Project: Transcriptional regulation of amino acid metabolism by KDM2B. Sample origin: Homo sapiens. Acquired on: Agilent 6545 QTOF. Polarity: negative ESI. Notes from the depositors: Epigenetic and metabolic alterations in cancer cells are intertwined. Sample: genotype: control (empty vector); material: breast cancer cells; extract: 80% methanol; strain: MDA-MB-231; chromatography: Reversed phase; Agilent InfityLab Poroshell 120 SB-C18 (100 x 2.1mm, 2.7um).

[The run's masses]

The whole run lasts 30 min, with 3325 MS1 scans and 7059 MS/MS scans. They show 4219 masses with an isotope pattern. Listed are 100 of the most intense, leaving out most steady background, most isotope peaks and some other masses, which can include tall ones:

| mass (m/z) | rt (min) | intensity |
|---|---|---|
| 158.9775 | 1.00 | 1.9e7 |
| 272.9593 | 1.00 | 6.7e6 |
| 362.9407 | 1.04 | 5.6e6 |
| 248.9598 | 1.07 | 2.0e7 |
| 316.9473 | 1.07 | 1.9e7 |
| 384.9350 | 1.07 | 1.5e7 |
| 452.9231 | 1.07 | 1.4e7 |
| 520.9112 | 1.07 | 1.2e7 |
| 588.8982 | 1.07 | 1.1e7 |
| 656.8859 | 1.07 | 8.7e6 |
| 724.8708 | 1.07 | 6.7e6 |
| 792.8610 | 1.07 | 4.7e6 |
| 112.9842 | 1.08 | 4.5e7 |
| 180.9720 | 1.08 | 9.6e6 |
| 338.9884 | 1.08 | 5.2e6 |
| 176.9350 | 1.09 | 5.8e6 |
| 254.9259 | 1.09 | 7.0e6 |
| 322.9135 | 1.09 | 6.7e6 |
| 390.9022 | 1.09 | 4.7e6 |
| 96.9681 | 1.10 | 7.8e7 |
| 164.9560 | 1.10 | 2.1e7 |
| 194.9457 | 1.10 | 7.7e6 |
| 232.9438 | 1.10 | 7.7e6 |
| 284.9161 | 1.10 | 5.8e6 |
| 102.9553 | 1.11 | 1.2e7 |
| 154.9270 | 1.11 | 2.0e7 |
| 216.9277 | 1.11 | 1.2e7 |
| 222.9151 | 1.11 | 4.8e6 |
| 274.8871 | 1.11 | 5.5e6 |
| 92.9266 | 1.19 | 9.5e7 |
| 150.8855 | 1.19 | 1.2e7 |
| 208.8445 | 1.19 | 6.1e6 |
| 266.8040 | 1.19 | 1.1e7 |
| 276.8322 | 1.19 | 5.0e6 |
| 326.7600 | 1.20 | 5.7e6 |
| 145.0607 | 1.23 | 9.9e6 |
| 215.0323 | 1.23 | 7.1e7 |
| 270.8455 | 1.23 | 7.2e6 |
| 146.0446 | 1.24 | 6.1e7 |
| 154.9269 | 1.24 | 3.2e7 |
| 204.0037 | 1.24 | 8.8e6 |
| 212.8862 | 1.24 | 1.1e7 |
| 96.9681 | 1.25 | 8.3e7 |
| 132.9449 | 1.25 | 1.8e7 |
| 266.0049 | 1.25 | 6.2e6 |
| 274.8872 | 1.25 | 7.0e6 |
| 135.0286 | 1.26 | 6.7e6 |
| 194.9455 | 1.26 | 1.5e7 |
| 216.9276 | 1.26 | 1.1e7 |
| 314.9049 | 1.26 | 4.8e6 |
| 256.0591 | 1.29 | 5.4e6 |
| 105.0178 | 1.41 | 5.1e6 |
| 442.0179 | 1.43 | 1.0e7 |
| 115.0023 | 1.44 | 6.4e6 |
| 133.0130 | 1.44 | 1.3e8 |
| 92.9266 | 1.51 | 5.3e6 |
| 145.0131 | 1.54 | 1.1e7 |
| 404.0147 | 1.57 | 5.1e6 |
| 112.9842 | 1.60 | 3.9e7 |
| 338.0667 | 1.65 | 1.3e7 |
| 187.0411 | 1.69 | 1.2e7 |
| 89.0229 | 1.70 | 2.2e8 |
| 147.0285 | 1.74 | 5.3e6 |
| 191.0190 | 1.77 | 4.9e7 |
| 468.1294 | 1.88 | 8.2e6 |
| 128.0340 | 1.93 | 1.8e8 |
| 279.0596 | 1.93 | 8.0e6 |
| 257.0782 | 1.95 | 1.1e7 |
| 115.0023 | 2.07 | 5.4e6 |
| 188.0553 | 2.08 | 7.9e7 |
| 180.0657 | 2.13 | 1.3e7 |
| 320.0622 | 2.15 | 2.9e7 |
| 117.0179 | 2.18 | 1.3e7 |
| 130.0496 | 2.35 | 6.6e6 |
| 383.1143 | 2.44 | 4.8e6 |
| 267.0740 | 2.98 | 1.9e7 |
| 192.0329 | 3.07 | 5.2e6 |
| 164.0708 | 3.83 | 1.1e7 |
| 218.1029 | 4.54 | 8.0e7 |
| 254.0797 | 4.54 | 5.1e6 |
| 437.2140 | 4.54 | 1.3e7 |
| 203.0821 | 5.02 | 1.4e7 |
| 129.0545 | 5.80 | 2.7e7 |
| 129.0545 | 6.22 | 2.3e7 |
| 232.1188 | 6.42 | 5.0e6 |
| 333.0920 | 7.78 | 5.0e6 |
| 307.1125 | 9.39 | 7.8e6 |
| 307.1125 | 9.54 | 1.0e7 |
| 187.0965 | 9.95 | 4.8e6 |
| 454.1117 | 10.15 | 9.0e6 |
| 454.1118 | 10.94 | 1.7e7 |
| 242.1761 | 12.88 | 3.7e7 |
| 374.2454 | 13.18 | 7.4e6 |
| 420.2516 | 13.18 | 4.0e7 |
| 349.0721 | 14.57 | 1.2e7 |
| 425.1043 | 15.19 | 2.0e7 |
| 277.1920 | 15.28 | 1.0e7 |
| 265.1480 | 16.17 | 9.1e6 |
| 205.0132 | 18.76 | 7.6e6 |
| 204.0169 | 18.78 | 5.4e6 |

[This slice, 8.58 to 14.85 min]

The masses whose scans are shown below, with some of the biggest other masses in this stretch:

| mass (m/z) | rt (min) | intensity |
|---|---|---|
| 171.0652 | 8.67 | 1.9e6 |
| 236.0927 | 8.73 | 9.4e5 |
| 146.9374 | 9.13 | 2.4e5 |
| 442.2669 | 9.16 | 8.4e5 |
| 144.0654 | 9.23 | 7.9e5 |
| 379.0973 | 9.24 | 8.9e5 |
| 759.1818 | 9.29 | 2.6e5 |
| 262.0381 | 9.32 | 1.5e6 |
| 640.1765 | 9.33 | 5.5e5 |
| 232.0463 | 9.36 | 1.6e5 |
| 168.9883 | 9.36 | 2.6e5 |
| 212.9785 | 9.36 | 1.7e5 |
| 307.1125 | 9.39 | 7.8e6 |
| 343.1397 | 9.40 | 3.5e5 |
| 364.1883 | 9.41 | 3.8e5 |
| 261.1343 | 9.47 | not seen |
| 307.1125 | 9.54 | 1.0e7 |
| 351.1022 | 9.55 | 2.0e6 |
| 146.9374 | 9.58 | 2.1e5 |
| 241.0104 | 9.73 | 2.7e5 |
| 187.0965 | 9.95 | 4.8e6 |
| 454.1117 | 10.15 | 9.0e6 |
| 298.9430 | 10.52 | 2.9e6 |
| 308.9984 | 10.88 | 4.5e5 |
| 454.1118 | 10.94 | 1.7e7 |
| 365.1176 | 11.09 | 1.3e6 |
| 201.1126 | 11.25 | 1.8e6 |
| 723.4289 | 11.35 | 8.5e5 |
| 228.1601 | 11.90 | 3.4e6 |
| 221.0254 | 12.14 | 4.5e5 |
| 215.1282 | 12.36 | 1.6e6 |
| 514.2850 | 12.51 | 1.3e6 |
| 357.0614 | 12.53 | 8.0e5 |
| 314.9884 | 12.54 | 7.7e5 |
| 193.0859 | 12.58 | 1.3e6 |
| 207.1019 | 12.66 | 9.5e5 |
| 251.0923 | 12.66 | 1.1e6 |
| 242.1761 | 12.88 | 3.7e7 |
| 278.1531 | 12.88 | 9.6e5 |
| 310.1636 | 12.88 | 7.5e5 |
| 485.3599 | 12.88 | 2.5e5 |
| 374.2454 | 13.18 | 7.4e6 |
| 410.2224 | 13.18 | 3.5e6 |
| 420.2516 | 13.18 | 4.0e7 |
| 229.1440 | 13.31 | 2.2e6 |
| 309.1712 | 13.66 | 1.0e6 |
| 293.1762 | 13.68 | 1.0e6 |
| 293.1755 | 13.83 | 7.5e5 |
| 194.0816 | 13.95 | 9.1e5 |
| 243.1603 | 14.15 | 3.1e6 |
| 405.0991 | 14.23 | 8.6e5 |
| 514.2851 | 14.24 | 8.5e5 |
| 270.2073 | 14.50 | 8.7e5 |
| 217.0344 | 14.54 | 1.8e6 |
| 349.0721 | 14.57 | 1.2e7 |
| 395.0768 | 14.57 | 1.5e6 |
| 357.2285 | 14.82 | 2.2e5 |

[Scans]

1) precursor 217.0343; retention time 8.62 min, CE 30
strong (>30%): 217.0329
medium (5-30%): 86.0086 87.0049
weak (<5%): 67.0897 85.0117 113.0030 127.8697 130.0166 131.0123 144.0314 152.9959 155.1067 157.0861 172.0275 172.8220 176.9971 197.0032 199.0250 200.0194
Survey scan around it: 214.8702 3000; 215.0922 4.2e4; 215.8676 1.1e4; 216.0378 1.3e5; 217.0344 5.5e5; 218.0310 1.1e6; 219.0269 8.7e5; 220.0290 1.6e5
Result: Formula: undetermined. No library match.

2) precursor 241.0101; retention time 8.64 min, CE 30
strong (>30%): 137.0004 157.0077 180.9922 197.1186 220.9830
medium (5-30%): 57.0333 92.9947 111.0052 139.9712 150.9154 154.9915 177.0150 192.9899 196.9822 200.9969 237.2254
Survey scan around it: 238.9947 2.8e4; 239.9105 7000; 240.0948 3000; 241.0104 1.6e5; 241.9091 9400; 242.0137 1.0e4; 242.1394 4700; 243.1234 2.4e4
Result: Composition C6H4F7O2-; not identified further. A better scan would help confirm this.

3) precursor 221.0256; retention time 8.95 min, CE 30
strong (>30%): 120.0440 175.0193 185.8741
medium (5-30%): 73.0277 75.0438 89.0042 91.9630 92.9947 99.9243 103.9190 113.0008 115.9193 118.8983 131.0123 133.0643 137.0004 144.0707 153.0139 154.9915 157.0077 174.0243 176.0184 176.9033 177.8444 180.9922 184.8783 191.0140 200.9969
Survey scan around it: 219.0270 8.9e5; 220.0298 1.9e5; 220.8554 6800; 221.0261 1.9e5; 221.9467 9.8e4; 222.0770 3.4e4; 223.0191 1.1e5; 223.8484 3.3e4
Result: Precursor loses CH2O2 to 175.0193, CH2O2 + H2O to 157.0077. Formula: undetermined. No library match.

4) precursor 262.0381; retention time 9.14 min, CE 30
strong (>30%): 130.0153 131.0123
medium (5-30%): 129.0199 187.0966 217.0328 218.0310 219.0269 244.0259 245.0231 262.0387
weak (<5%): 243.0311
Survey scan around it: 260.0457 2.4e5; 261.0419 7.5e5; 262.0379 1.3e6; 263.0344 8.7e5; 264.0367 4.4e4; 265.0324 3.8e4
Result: Likely metal adduct ion.

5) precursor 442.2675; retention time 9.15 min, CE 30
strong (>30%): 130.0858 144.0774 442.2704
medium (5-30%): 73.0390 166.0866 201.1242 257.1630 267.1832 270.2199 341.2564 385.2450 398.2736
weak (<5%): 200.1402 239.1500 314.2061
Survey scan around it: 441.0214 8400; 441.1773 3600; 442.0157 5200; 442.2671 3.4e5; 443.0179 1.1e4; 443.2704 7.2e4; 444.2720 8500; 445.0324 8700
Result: Precursor loses CO2 to 398.2736. Formula: undetermined. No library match.

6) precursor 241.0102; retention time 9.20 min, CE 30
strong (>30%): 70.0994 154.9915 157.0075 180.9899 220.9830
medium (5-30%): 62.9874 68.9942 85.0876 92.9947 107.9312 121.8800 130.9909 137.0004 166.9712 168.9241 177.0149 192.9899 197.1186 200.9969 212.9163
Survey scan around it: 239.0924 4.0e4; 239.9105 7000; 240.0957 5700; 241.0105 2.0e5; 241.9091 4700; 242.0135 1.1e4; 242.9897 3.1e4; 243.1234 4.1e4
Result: Tentative composition C6H4F7O2-.

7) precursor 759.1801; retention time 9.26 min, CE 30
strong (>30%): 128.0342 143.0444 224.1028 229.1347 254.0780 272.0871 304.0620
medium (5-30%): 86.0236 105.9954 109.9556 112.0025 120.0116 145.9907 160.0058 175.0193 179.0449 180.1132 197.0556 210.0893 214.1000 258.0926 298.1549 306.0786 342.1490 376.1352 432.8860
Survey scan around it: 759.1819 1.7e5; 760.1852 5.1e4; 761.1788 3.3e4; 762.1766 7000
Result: Formula: undetermined. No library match.

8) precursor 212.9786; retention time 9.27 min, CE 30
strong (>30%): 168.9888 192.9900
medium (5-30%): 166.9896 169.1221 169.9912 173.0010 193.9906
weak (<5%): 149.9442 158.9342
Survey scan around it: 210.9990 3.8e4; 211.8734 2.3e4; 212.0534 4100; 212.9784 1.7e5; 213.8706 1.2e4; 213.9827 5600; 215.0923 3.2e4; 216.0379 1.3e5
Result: Composition C4F7O2-; not identified further. A better scan would help confirm this.

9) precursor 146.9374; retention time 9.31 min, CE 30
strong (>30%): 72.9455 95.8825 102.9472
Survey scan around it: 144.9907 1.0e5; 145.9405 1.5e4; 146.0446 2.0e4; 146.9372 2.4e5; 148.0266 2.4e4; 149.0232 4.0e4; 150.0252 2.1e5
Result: Likely inorganic or metal-containing ion. A better scan would help confirm this.

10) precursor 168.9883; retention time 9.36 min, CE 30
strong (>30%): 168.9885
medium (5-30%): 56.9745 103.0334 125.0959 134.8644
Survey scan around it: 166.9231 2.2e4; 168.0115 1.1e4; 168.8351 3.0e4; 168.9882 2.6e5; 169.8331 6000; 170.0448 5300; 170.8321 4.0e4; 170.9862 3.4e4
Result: Likely inorganic or metal-containing ion. A better scan would help confirm this.

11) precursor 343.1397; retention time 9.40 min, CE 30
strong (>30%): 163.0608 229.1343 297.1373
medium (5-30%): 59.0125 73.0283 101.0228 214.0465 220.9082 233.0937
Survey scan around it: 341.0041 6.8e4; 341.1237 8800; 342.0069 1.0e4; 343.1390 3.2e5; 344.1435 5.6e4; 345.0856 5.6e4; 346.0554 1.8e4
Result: [M+HCOO]- of C15H22O6; a weak lead is 2-[2-(4-methoxyphenyl)ethoxy]-6-methyloxane-3,4,5-triol, COc1ccc(CCOC2OC(C)C(O)C(O)C2O)cc1 or something close to it.

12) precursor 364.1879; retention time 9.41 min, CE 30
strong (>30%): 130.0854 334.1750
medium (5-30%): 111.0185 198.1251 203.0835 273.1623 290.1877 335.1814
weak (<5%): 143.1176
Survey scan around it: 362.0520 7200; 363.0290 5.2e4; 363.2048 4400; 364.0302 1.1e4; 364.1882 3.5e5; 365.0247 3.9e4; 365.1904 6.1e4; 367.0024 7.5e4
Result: [M-H]- of C18H27N3O5; a weak lead is Phe-Ser-Leu, CC(C)CC(NC(=O)C(CO)NC(=O)C(N)Cc1ccccc1)C(=O)O or something close to it.
Possible structures for C18H27N3O5 [M-H]- (probability):
Phe-Ser-Leu, CC(C)CC(NC(=O)C(CO)NC(=O)C(N)Cc1ccccc1)C(=O)O 0.13
Phe-Ser-Ile, CCC(C)C(NC(=O)C(CO)NC(=O)C(N)Cc1ccccc1)C(=O)O 0.11
not listed 0.76
Fragment ions:
111.0185 C4H3N2O2-
130.0854 C6H12NO2-
143.1176 C7H15N2O-
334.1750 C17H24N3O4- (CH2O lost)

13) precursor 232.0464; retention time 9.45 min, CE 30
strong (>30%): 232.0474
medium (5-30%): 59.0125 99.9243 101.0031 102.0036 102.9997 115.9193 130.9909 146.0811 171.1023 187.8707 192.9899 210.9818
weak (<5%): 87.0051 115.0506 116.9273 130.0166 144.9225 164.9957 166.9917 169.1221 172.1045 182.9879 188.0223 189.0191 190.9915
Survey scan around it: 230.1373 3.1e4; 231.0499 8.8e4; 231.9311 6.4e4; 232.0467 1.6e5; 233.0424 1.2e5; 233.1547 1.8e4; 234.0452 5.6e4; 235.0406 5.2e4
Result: Formula: undetermined. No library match.

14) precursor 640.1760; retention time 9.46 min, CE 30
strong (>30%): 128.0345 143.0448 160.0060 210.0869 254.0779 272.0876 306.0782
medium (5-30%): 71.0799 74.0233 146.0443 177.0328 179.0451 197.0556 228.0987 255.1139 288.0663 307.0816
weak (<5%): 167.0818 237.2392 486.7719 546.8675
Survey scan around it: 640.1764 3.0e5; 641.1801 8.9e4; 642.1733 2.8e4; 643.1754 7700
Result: Formula candidates: C23H35N3O16P-, score 0.14. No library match.

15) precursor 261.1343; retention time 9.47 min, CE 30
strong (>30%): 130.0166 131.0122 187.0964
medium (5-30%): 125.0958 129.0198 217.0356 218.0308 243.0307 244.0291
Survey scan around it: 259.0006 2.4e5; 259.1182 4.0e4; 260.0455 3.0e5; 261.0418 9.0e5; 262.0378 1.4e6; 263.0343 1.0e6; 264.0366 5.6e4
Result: Tentative composition C12H21O6-.

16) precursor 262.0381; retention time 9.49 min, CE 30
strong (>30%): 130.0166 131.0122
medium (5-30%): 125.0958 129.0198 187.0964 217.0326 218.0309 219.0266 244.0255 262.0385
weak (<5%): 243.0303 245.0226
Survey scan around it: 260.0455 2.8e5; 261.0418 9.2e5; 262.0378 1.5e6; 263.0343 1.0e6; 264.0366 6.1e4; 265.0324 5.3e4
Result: Likely metal adduct ion.

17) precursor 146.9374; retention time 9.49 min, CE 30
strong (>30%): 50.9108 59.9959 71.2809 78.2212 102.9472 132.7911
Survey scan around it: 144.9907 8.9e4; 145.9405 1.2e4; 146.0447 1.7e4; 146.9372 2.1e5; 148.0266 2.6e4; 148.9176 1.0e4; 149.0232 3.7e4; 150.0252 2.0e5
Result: Likely inorganic or metal-containing ion. A better scan would help confirm this.

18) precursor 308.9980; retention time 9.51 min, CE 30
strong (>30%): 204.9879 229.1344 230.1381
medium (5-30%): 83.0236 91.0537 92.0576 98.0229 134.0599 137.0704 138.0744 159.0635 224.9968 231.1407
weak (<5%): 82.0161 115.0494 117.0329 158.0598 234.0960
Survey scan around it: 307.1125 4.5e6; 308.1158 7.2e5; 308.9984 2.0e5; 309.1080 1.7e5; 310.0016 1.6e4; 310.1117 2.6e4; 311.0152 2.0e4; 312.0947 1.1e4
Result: Tentative composition C7H5F7NaO4-. Another ion of the same compound would help confirm this. Some main peaks are unassigned, so the spectrum may be mixed.

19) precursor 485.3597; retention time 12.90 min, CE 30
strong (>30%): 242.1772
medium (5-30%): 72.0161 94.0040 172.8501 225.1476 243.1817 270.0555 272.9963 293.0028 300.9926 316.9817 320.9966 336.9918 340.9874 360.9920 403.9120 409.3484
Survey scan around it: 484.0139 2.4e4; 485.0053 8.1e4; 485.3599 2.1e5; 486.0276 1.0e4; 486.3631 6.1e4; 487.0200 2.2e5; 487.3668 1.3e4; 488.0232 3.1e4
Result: Composition C26H49N2O6-; not identified further. Another ion of the same compound would help confirm this.
Fragment ions:
225.1476 C13H21O3-
242.1772 C16H22N2-•

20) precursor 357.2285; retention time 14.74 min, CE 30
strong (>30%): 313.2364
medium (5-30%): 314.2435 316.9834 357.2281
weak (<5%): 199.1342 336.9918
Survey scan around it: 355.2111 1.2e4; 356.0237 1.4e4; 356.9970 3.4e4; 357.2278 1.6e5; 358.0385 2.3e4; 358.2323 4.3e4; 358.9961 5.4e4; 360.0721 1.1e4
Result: Composition C19H33O6-; not identified further. Another ion of the same compound would help confirm this.
Fragment ions:
313.2364 C18H33O4- (CO2 lost)
357.2281 C19H33O6- precursor

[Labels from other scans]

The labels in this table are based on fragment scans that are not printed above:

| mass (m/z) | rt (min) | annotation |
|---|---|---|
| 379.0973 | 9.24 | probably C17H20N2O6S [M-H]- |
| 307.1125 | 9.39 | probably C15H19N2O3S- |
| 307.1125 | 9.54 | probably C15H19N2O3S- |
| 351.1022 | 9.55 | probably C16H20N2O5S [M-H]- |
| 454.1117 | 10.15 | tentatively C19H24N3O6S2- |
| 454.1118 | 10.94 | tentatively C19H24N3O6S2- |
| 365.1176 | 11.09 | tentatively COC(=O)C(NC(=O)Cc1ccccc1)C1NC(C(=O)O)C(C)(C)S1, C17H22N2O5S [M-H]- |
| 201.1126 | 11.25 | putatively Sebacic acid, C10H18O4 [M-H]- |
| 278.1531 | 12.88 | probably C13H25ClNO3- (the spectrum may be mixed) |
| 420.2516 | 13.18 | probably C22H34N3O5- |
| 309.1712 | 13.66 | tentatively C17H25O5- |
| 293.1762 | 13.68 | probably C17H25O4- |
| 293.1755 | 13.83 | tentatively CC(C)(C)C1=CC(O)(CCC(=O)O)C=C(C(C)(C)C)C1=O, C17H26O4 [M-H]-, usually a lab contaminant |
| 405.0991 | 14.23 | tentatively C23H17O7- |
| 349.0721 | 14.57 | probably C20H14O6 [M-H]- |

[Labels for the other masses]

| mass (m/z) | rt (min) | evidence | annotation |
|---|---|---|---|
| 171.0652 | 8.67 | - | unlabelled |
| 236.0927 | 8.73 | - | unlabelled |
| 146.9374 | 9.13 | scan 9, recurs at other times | probably an inorganic or metal-containing ion (perhaps background, or a peak's tail) |
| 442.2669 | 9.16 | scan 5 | unlabelled |
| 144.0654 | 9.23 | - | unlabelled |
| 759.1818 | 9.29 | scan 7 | unlabelled |
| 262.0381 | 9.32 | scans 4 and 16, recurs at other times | probably a metal adduct ion (perhaps background, or a peak's tail) |
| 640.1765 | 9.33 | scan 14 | unlabelled |
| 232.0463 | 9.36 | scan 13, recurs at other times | unlabelled (perhaps background, or a peak's tail) |
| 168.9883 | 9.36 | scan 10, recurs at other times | probably an inorganic or metal-containing ion (perhaps background, or a peak's tail) |
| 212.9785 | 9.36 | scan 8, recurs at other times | probably C4F7O2- (perhaps background, or a peak's tail) |
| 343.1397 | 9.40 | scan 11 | tentatively 2-[2-(4-methoxyphenyl)ethoxy]-6-methyloxane-3,4,5-triol or an isomer, C15H22O6 [M+HCOO]- |
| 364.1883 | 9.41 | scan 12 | tentatively Phe-Ser-Leu or an isomer, C18H27N3O5 [M-H]- |
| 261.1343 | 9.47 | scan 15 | tentatively C12H21O6- (not in the survey scan, so doubtful) |
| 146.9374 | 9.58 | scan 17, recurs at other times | probably an inorganic or metal-containing ion (perhaps background, or a peak's tail) |
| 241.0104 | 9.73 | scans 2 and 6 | probably C6H4F7O2- |
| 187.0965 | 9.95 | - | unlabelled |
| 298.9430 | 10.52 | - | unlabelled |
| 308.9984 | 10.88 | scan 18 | tentatively C7H5F7NaO4- (the spectrum may be mixed) |
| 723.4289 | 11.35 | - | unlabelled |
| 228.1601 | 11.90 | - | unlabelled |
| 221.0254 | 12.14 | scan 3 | unlabelled |
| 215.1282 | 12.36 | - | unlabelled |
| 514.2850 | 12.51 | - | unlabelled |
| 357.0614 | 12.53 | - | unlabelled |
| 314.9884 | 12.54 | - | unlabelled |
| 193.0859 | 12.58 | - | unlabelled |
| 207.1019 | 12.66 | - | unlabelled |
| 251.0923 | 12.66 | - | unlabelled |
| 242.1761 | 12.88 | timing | probably [M-H]- of the molecule that gives 278.1531 (C13H25NO3) |
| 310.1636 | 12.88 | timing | probably [M-H+HCOONa]- of the molecule that gives 278.1531 (C13H25NO3) |
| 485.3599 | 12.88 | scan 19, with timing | probably [2M-H]- of the molecule that gives 278.1531 (C13H25NO3) |
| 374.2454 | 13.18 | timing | probably [M-H]- of the molecule that gives 420.2516 (C21H33N3O3) |
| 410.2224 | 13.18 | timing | probably [M+Cl]- of the molecule that gives 420.2516 (C21H33N3O3) |
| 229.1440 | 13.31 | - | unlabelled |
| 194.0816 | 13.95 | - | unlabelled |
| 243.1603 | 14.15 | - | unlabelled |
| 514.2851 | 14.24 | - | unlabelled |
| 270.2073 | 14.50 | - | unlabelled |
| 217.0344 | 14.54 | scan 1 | unlabelled |
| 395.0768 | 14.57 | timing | probably [M+HCOO]- of the molecule that gives 349.0721 (C20H14O6) |
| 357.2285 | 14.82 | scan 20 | probably C19H33O6- |

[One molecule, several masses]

- At 12.88 min, 4 masses probably come from one molecule, C13H25NO3: 278.1531 [M+Cl]-, 242.1761 [M-H]-, 310.1636 [M-H+HCOONa]- and 485.3599 [2M-H]-.
- At 13.18 min, 3 masses probably come from one molecule, C21H33N3O3: 420.2516 [M+HCOO]-, 374.2454 [M-H]- and 410.2224 [M+Cl]-.
- At 14.57 min, 2 masses probably come from one molecule, C20H14O6: 349.0721 [M-H]- and 395.0768 [M+HCOO]-.